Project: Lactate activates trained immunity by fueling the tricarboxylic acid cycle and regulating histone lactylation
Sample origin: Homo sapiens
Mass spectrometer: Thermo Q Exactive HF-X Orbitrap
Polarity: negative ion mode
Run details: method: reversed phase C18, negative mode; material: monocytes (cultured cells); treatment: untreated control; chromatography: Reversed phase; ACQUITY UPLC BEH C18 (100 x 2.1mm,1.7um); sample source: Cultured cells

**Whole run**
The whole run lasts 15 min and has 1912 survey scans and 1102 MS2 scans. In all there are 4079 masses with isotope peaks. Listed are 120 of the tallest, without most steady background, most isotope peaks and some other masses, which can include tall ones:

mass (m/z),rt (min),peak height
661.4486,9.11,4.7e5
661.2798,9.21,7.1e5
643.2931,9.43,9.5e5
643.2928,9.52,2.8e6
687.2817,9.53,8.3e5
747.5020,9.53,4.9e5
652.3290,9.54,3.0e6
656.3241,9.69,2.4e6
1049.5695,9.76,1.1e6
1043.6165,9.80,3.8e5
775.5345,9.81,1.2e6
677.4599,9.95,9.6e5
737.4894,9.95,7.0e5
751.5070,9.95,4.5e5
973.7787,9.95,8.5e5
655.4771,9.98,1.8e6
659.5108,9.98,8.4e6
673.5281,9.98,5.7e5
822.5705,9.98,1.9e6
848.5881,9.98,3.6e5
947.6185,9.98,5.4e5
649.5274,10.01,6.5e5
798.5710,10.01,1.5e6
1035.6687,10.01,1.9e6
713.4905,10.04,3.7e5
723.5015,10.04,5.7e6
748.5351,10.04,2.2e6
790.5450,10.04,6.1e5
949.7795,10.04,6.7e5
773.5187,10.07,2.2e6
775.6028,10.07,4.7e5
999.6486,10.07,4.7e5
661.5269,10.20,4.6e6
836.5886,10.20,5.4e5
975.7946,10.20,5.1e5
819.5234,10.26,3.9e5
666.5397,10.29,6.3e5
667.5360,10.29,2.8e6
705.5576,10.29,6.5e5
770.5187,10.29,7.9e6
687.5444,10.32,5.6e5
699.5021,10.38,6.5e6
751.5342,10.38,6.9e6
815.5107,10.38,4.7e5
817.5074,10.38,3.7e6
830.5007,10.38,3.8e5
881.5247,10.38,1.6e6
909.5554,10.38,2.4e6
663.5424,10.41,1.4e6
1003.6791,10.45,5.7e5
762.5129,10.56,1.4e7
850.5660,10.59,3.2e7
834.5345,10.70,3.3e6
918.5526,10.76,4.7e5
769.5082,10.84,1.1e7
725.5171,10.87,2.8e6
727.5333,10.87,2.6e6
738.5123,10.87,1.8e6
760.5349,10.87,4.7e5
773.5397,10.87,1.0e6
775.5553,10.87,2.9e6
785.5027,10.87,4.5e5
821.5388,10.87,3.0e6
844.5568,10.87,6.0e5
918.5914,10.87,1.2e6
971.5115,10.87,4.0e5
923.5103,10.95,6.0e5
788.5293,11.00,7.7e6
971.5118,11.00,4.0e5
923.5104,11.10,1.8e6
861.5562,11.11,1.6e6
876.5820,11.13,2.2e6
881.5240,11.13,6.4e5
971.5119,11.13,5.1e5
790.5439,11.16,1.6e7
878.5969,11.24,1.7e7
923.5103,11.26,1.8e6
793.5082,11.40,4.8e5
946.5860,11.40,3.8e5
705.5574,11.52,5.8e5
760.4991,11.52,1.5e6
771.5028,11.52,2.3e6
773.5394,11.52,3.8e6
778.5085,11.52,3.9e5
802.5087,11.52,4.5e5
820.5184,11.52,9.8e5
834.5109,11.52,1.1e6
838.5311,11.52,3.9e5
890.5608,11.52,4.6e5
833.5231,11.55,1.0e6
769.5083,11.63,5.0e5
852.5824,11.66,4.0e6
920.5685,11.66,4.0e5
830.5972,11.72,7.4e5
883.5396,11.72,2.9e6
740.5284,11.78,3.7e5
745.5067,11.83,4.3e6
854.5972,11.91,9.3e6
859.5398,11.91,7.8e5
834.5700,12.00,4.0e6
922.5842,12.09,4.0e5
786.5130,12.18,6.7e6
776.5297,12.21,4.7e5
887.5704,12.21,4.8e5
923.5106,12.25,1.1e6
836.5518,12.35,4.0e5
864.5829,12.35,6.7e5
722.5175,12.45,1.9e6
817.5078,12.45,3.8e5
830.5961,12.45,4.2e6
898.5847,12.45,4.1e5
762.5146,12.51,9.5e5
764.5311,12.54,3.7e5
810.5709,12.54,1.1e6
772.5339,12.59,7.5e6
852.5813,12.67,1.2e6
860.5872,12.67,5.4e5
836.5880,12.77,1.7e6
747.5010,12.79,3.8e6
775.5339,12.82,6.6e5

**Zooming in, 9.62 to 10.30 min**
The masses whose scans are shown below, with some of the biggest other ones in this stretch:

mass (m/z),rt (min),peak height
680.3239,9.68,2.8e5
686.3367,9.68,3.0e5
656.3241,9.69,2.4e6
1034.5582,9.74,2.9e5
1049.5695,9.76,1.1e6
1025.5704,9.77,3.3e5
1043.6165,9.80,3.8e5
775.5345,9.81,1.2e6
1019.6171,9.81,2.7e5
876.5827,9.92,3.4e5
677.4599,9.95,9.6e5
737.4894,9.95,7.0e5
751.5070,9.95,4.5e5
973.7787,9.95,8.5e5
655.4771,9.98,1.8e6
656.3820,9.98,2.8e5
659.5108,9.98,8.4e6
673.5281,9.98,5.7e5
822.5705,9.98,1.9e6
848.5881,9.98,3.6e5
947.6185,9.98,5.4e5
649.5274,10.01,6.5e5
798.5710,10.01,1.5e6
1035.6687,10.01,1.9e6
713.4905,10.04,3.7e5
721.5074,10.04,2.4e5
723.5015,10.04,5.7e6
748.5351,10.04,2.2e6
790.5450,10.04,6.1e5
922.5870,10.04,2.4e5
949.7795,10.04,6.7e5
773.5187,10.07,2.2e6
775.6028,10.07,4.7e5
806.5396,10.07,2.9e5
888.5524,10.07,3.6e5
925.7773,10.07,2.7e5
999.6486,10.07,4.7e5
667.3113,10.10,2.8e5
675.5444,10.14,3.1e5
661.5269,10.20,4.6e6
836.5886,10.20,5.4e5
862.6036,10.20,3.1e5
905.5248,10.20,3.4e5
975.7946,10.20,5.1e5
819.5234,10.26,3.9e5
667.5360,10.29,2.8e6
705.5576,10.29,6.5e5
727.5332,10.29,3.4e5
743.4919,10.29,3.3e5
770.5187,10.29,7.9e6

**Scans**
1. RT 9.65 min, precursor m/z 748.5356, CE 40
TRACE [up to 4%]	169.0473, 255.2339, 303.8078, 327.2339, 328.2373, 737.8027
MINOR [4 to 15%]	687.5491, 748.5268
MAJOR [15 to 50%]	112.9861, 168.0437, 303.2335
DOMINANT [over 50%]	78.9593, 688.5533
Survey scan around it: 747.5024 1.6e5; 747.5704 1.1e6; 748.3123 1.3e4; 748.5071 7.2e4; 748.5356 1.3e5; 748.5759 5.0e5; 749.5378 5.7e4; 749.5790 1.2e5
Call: [M-H]- of PE O-38:6, C43H76NO7P. Estimated probability 0.92.
Peaks:
  78.9593 O3P-
  168.0437 C4H11NO4P-
  303.2335 C20H31O2-
  748.5268 C43H75NO7P- (precursor)

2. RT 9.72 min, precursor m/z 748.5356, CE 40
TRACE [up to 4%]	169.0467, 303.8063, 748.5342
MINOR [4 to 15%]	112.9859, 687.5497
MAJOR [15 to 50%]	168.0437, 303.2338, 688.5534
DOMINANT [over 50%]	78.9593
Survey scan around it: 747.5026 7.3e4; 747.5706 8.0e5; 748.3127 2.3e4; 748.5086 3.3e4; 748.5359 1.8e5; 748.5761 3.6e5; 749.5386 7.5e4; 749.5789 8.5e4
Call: [M-H]- of PE O-38:6, C43H76NO7P. Estimated probability 0.93.
Peaks:
  78.9593 O3P-
  168.0437 C4H11NO4P-
  303.2338 C20H31O2-
  748.5342 C43H75NO7P- (precursor)

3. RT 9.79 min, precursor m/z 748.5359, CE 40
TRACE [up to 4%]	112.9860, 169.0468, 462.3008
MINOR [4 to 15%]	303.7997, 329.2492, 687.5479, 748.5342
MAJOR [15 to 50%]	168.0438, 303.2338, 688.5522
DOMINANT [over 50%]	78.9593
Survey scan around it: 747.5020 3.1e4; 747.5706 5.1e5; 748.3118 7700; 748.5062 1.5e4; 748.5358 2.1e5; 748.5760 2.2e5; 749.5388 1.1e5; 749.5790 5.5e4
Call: [M-H]- of PE O-38:6, C43H76NO7P. Estimated probability 0.94.
Peaks:
  78.9593 O3P-
  168.0438 C4H11NO4P-
  303.2338 C20H31O2-
  329.2492 C22H33O2-
  748.5342 C43H75NO7P- (precursor)

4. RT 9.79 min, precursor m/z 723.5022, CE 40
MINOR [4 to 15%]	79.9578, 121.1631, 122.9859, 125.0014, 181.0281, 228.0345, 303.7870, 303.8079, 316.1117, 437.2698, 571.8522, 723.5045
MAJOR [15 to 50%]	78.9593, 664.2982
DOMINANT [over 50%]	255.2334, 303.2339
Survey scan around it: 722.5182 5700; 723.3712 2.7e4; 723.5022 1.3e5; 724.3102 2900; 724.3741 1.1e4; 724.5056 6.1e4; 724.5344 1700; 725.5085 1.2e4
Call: Likely formula C41H73O8P ([M-H]-, ion C41H72O8P-). Estimated probability 0.96. Class: Glycerophospholipids.
Ranked candidates for C41H73O8P [M-H]-:
  CCCCCC=CCC=CCC=CCC=CCCCC(=O)OC(COC(=O)CCCCCCCCCCCCCCC)COP(=O)(O)OCC: 0.45
  CCC=CCC=CCC=CCCCCCCCC(=O)OC(COC(=O)CCCCCCCC=CCCCCCCCC)COP(=O)(O)OCC: 0.12
  not listed: 0.43
Peaks:
  78.9593 O3P-
  122.9859 C2H4O4P-
  125.0014 C2H6O4P-
  181.0281 C5H10O5P-
  255.2334 C16H31O2-
  303.2339 C20H31O2-
  437.2698 C21H42O7P-
  723.5045 C41H72O8P- (precursor)

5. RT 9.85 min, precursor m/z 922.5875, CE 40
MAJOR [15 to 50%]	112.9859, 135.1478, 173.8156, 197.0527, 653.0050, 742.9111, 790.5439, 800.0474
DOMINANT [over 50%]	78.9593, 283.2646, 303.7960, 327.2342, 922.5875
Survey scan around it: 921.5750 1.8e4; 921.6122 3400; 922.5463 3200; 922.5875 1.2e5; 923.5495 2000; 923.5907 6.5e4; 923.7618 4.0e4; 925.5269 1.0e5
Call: Tentative composition C50H85NO12P-. Estimated probability 0.76.
Peaks:
  78.9593 O3P-
  283.2646 C18H35O2-
  327.2342 C22H31O2-
  790.5439 C45H77NO8P-
  922.5875 C50H85NO12P- (precursor)

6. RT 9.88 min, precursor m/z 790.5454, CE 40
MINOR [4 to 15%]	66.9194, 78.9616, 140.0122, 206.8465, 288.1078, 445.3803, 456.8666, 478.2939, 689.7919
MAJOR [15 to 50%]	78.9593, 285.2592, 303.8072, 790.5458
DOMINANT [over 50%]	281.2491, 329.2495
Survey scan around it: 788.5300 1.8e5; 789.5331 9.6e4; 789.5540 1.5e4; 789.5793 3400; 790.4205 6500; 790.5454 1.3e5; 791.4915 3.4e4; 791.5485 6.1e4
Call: phosphatidylethanolamine; PE 18:1_22:5; C45H78NO8P; [M-H]-.
Peaks:
  78.9593 O3P-
  140.0122 C2H7NO4P-
  281.2491 C18H33O2-
  285.2592 C21H33-
  329.2495 C22H33O2-
  445.3803 C26H54O3P-
  478.2939 C23H45NO7P-
  790.5458 C45H77NO8P- (precursor)

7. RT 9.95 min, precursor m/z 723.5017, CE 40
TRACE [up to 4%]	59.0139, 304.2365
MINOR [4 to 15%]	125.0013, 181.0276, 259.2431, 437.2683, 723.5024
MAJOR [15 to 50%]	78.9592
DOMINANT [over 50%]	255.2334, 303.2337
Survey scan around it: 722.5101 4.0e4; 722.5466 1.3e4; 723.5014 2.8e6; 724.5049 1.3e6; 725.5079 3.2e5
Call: Likely formula C41H73O8P ([M-H]-, ion C41H72O8P-). Estimated probability 1.00. Class: Glycerophospholipids.
Ranked candidates for C41H73O8P [M-H]-:
  CCCCCC=CCC=CCC=CCC=CCCCC(=O)OC(COC(=O)CCCCCCCCCCCCCCC)COP(=O)(O)OCC: 0.45
  CCC=CCC=CCC=CCCCCCCCC(=O)OC(COC(=O)CCCCCCCC=CCCCCCCCC)COP(=O)(O)OCC: 0.12
  not listed: 0.43
Peaks:
  78.9592 O3P-
  125.0013 C2H6O4P-
  181.0276 C5H10O5P-
  255.2334 C16H31O2-
  259.2431 C19H31-
  303.2337 C20H31O2-
  437.2683 C21H42O7P-
  723.5024 C41H72O8P- (precursor)

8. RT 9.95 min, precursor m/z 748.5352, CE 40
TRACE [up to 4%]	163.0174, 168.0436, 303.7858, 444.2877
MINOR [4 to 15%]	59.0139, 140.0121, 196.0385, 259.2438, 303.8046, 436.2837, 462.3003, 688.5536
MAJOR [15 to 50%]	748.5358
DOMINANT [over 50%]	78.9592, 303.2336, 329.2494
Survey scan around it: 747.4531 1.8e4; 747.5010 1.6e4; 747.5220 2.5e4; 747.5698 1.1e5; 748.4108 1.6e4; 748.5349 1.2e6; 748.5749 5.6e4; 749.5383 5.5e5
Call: [M-H]- of PE O-38:6, C43H76NO7P. Estimated probability 0.95.
Peaks:
  59.0139 C2H3O2-
  78.9592 O3P-
  140.0121 C2H7NO4P-
  196.0385 C5H11NO5P-
  259.2438 C19H31-
  303.2336 C20H31O2-
  329.2494 C22H33O2-
  436.2837 C21H43NO6P-
  462.3003 C23H45NO6P-
  748.5358 C43H75NO7P- (precursor)

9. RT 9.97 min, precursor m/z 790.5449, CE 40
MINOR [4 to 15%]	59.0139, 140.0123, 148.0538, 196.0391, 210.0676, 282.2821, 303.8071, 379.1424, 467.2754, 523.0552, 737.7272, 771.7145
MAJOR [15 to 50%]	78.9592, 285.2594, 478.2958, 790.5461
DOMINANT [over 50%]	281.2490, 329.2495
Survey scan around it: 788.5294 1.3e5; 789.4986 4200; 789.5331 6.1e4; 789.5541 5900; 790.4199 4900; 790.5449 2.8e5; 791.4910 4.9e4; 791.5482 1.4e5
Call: PE 18:1_22:5, C45H78NO8P, [M-H]-; phosphatidylethanolamine by its class-specific fragments.
Peaks:
  59.0139 C2H3O2-
  78.9592 O3P-
  140.0123 C2H7NO4P-
  196.0391 C5H11NO5P-
  281.2490 C18H33O2-
  282.2821 C18H36NO-
  285.2594 C21H33-
  329.2495 C22H33O2-
  478.2958 C23H45NO7P-
  790.5461 C45H77NO8P- (precursor)

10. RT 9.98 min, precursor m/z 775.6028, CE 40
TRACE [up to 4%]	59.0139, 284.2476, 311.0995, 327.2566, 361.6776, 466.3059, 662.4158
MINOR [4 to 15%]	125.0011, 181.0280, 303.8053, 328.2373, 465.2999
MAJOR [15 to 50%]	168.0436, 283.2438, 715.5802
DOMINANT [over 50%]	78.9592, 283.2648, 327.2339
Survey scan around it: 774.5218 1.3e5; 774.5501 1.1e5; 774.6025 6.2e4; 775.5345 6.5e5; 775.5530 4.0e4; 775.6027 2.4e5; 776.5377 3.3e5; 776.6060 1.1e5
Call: [M+HCOO]- of SM 36:1;O2, C41H83N2O6P. Estimated probability 0.90.
Peaks:
  78.9592 O3P-
  125.0011 C2H6O4P-
  168.0436 C4H11NO4P-
  181.0280 C5H10O5P-
  283.2438 C21H31-
  283.2648 C18H35O2-
  327.2339 C22H31O2-
  465.2999 C23H46O7P-
  715.5802 C40H80N2O6P- (loss of C2H4O2)

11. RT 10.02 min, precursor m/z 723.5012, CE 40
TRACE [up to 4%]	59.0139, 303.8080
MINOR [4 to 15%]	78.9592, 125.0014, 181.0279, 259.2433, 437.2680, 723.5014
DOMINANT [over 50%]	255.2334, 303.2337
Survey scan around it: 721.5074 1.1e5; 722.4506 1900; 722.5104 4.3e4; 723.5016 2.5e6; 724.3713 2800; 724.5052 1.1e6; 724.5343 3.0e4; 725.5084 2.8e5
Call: Likely formula C41H73O8P ([M-H]-, ion C41H72O8P-). Estimated probability 1.00. Class: Glycerophospholipids.
Ranked candidates for C41H73O8P [M-H]-:
  CCCCCC=CCC=CCC=CCC=CCCCC(=O)OC(COC(=O)CCCCCCCCCCCCCCC)COP(=O)(O)OCC: 0.45
  CCC=CCC=CCC=CCCCCCCCC(=O)OC(COC(=O)CCCCCCCC=CCCCCCCCC)COP(=O)(O)OCC: 0.12
  not listed: 0.43
Peaks:
  78.9592 O3P-
  125.0014 C2H6O4P-
  181.0279 C5H10O5P-
  255.2334 C16H31O2-
  259.2433 C19H31-
  303.2337 C20H31O2-
  437.2680 C21H42O7P-
  723.5014 C41H72O8P- (precursor)

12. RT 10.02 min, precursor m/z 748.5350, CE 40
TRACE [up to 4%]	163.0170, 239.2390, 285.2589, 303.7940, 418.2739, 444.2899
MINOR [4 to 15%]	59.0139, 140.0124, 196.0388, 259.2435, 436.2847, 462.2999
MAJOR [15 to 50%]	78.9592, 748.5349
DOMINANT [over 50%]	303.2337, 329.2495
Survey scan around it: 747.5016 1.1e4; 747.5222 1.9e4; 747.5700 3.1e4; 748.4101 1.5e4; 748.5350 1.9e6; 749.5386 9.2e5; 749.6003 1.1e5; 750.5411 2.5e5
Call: Likely formula C43H76NO7P ([M-H]-, ion C43H75NO7P-). Estimated probability 0.99. Class: Glycerophospholipids.
Peaks:
  59.0139 C2H3O2-
  78.9592 O3P-
  140.0124 C2H7NO4P-
  196.0388 C5H11NO5P-
  259.2435 C19H31-
  303.2337 C20H31O2-
  329.2495 C22H33O2-
  436.2847 C21H43NO6P-
  462.2999 C23H45NO6P-
  748.5349 C43H75NO7P- (precursor)

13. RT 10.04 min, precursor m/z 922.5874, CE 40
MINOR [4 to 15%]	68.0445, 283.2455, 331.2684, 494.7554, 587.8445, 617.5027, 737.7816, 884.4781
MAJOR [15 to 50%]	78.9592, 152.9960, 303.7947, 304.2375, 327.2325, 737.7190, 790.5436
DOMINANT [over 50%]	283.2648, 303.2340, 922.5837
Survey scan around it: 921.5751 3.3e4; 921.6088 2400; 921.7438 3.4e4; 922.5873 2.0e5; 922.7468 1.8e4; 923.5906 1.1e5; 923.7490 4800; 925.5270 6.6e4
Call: Tentative composition C50H85NO12P-. Estimated probability 0.86. Class: Glycerophospholipids.
Peaks:
  78.9592 O3P-
  152.9960 C3H6O5P-
  283.2648 C18H35O2-
  303.2340 C20H31O2-
  617.5027 C35H69O8-
  790.5436 C45H77NO8P-
  922.5837 C50H85NO12P- (precursor)

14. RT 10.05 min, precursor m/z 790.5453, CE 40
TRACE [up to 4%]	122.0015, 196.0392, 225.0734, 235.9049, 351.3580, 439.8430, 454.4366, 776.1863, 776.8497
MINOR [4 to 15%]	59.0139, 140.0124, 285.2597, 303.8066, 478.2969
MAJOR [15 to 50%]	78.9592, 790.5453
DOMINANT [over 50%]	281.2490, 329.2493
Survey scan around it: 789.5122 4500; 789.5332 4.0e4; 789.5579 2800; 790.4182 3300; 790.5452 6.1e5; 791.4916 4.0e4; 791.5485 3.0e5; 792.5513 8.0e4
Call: The fragments point to phosphatidylethanolamine: PE 18:1_22:5, C45H78NO8P, [M-H]-.
Peaks:
  59.0139 C2H3O2-
  78.9592 O3P-
  140.0124 C2H7NO4P-
  281.2490 C18H33O2-
  285.2597 C21H33-
  329.2493 C22H33O2-
  478.2969 C23H45NO7P-
  790.5453 C45H77NO8P- (precursor)

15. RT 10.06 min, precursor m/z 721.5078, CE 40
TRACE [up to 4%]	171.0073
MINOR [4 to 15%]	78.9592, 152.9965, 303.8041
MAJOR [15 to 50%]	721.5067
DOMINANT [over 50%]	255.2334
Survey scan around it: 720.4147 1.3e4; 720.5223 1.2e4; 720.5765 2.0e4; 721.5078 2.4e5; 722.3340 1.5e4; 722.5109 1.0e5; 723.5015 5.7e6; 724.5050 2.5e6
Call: PG 16:0_16:0, C38H75O10P, [M-H]-; phosphatidylglycerol (or its isomer BMP) by its class-specific fragments.
Peaks:
  78.9592 O3P-
  152.9965 C3H6O5P-
  255.2334 C16H31O2-
  721.5067 C38H74O10P- (precursor)

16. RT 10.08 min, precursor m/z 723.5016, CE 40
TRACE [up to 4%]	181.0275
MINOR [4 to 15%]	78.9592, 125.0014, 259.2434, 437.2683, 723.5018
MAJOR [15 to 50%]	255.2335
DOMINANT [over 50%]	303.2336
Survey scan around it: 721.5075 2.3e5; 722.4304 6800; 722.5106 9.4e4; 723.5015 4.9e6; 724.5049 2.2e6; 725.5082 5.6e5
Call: Likely formula C41H73O8P ([M-H]-, ion C41H72O8P-). Estimated probability 1.00. Class: Glycerophospholipids.
Ranked candidates for C41H73O8P [M-H]-:
  CCCCCC=CCC=CCC=CCC=CCCCC(=O)OC(COC(=O)CCCCCCCCCCCCCCC)COP(=O)(O)OCC: 0.45
  CCC=CCC=CCC=CCCCCCCCC(=O)OC(COC(=O)CCCCCCCC=CCCCCCCCC)COP(=O)(O)OCC: 0.12
  not listed: 0.43
Peaks:
  78.9592 O3P-
  125.0014 C2H6O4P-
  255.2335 C16H31O2-
  259.2434 C19H31-
  303.2336 C20H31O2-
  437.2683 C21H42O7P-
  723.5018 C41H72O8P- (precursor)

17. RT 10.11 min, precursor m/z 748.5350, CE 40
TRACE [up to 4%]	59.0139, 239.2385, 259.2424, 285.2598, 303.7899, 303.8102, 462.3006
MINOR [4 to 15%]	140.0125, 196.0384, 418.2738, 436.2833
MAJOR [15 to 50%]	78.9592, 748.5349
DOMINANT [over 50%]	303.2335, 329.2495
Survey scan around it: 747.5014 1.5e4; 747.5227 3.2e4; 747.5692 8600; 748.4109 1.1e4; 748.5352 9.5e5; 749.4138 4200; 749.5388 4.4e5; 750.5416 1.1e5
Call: Likely formula C43H76NO7P ([M-H]-, ion C43H75NO7P-). Estimated probability 0.99. Class: Glycerophospholipids.
Peaks:
  78.9592 O3P-
  140.0125 C2H7NO4P-
  196.0384 C5H11NO5P-
  303.2335 C20H31O2-
  329.2495 C22H33O2-
  418.2738 C21H41NO5P-
  436.2833 C21H43NO6P-
  748.5349 C43H75NO7P- (precursor)

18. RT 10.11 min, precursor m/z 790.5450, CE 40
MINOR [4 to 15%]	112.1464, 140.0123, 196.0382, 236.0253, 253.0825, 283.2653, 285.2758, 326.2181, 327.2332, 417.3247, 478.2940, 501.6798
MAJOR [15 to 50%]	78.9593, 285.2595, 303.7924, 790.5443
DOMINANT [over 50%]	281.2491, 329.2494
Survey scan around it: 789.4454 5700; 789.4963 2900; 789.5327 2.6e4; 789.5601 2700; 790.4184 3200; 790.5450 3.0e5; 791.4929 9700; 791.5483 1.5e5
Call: Lipid: PE 18:1_22:5 (C45H78NO8P, [M-H]-).
Peaks:
  78.9593 O3P-
  140.0123 C2H7NO4P-
  196.0382 C5H11NO5P-
  281.2491 C18H33O2-
  283.2653 C18H35O2-
  285.2595 C21H33-
  327.2332 C22H31O2-
  329.2494 C22H33O2-
  478.2940 C23H45NO7P-
  790.5443 C45H77NO8P- (precursor)

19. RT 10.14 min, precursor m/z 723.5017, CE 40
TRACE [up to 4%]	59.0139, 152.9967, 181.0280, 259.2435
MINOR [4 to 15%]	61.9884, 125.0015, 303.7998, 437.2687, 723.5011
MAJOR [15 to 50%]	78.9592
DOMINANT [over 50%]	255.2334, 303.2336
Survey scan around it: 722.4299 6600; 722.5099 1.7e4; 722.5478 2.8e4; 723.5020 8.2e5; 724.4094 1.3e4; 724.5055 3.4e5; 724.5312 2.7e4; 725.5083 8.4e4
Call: Likely formula C41H73O8P ([M-H]-, ion C41H72O8P-). Estimated probability 0.99. Class: Glycerophospholipids.
Ranked candidates for C41H73O8P [M-H]-:
  CCCCCC=CCC=CCC=CCC=CCCCC(=O)OC(COC(=O)CCCCCCCCCCCCCCC)COP(=O)(O)OCC: 0.45
  CCC=CCC=CCC=CCCCCCCCC(=O)OC(COC(=O)CCCCCCCC=CCCCCCCCC)COP(=O)(O)OCC: 0.12
  not listed: 0.43
Peaks:
  78.9592 O3P-
  125.0015 C2H6O4P-
  255.2334 C16H31O2-
  303.2336 C20H31O2-
  437.2687 C21H42O7P-
  723.5011 C41H72O8P- (precursor)

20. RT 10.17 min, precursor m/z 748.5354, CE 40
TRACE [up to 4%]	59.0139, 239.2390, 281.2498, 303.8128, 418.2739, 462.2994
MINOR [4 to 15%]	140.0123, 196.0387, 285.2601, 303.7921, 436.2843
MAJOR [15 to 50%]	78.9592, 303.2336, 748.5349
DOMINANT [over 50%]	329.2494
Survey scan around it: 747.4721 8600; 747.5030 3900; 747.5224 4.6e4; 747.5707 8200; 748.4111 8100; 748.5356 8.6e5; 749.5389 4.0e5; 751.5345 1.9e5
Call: Composition C43H75NO7P-; not identified further. Estimated probability 1.00. Class: Glycerophospholipids.
Peaks:
  78.9592 O3P-
  140.0123 C2H7NO4P-
  196.0387 C5H11NO5P-
  285.2601 C21H33-
  303.2336 C20H31O2-
  329.2494 C22H33O2-
  436.2843 C21H43NO6P-
  748.5349 C43H75NO7P- (precursor)

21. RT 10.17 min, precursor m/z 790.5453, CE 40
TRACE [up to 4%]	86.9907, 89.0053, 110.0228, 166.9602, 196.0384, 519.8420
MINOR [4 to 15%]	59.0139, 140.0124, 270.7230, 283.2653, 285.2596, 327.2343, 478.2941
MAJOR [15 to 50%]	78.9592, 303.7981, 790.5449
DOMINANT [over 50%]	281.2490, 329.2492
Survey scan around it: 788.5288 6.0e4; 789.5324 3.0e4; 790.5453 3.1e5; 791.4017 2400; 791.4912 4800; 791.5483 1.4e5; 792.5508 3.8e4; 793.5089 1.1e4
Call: The fragments point to phosphatidylethanolamine: PE 18:1_22:5, C45H78NO8P, [M-H]-.
Peaks:
  59.0139 C2H3O2-
  78.9592 O3P-
  140.0124 C2H7NO4P-
  281.2490 C18H33O2-
  283.2653 C18H35O2-
  285.2596 C21H33-
  327.2343 C22H31O2-
  329.2492 C22H33O2-
  478.2941 C23H45NO7P-
  790.5449 C45H77NO8P- (precursor)

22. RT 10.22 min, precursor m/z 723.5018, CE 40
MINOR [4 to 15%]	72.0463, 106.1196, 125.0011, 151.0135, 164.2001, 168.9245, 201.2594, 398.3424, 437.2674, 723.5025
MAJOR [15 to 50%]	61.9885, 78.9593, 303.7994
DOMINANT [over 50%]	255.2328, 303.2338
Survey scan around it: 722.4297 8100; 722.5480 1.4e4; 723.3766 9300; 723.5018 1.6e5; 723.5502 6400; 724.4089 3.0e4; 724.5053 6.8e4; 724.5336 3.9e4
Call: Composition C41H72O8P-; not identified further. Estimated probability 1.00. Class: Glycerophospholipids.
Peaks:
  78.9593 O3P-
  125.0011 C2H6O4P-
  255.2328 C16H31O2-
  303.2338 C20H31O2-
  437.2674 C21H42O7P-
  723.5025 C41H72O8P- (precursor)

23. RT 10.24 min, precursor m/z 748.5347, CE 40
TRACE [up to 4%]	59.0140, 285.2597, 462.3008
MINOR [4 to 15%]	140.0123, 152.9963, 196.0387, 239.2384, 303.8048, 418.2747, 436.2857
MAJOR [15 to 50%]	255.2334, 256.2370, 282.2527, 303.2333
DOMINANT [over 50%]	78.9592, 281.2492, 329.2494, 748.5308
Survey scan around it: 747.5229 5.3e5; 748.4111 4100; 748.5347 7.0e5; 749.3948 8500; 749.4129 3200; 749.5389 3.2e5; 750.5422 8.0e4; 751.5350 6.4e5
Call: Composition C43H75NO7P-; not identified further. Estimated probability 1.00. Class: Glycerophospholipids.
Peaks:
  78.9592 O3P-
  140.0123 C2H7NO4P-
  152.9963 C3H6O5P-
  196.0387 C5H11NO5P-
  239.2384 C16H31O-
  255.2334 C16H31O2-
  281.2492 C18H33O2-
  303.2333 C20H31O2-
  329.2494 C22H33O2-
  418.2747 C21H41NO5P-
  436.2857 C21H43NO6P-
  748.5308 C43H75NO7P- (precursor)

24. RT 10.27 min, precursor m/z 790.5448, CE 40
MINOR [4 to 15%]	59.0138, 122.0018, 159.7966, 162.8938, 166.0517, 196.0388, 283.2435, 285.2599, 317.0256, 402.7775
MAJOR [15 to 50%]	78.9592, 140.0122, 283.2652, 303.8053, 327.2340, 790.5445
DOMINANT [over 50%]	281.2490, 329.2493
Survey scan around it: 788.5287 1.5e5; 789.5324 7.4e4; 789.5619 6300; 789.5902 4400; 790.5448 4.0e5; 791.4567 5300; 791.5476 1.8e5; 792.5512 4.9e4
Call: PE 40:6, C45H78NO8P, [M-H]-; phosphatidylethanolamine by its class-specific fragments. Sum composition; the individual chains are not resolved.
Peaks:
  59.0138 C2H3O2-
  78.9592 O3P-
  122.0018 C2H5NO3P-
  140.0122 C2H7NO4P-
  166.0517 C8H8NO3-
  196.0388 C5H11NO5P-
  281.2490 C18H33O2-
  283.2435 C21H31-
  283.2652 C18H35O2-
  285.2599 C21H33-
  327.2340 C22H31O2-
  329.2493 C22H33O2-
  790.5445 C45H77NO8P- (precursor)

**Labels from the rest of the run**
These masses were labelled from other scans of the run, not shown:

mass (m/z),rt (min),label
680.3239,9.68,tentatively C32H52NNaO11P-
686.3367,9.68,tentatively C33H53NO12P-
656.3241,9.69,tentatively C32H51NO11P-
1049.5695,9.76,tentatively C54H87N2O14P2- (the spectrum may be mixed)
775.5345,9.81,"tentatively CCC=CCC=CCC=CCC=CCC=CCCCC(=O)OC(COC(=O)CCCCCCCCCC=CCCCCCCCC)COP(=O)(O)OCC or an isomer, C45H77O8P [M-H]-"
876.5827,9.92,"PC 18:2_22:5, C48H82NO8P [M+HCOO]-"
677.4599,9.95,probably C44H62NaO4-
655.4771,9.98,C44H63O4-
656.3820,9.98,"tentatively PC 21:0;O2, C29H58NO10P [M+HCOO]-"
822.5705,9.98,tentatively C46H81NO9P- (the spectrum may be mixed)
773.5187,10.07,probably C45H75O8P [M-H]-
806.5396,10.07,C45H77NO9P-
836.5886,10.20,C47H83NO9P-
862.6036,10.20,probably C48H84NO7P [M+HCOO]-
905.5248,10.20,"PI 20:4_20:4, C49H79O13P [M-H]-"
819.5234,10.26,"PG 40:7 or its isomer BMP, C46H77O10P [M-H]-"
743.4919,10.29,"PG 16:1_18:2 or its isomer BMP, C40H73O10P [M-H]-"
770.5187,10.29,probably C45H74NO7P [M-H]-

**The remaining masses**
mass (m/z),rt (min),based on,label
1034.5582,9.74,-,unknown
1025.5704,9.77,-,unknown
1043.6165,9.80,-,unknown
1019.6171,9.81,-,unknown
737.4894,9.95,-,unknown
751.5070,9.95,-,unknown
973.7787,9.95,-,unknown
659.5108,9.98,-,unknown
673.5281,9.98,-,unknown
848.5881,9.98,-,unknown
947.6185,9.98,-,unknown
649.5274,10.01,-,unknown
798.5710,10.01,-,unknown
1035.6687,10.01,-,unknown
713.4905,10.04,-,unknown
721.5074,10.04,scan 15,"PG 16:0_16:0 or its isomer BMP, C38H75O10P [M-H]-"
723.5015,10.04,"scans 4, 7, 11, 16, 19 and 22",probably C41H73O8P [M-H]-
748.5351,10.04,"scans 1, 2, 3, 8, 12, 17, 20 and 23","PE O-38:6, C43H76NO7P [M-H]-"
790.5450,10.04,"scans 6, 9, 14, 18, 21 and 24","PE 18:1_22:5, C45H78NO8P [M-H]-"
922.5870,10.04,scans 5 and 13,tentatively C50H85NO12P-
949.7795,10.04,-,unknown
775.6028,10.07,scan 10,"SM 36:1;O2, C41H83N2O6P [M+HCOO]-"
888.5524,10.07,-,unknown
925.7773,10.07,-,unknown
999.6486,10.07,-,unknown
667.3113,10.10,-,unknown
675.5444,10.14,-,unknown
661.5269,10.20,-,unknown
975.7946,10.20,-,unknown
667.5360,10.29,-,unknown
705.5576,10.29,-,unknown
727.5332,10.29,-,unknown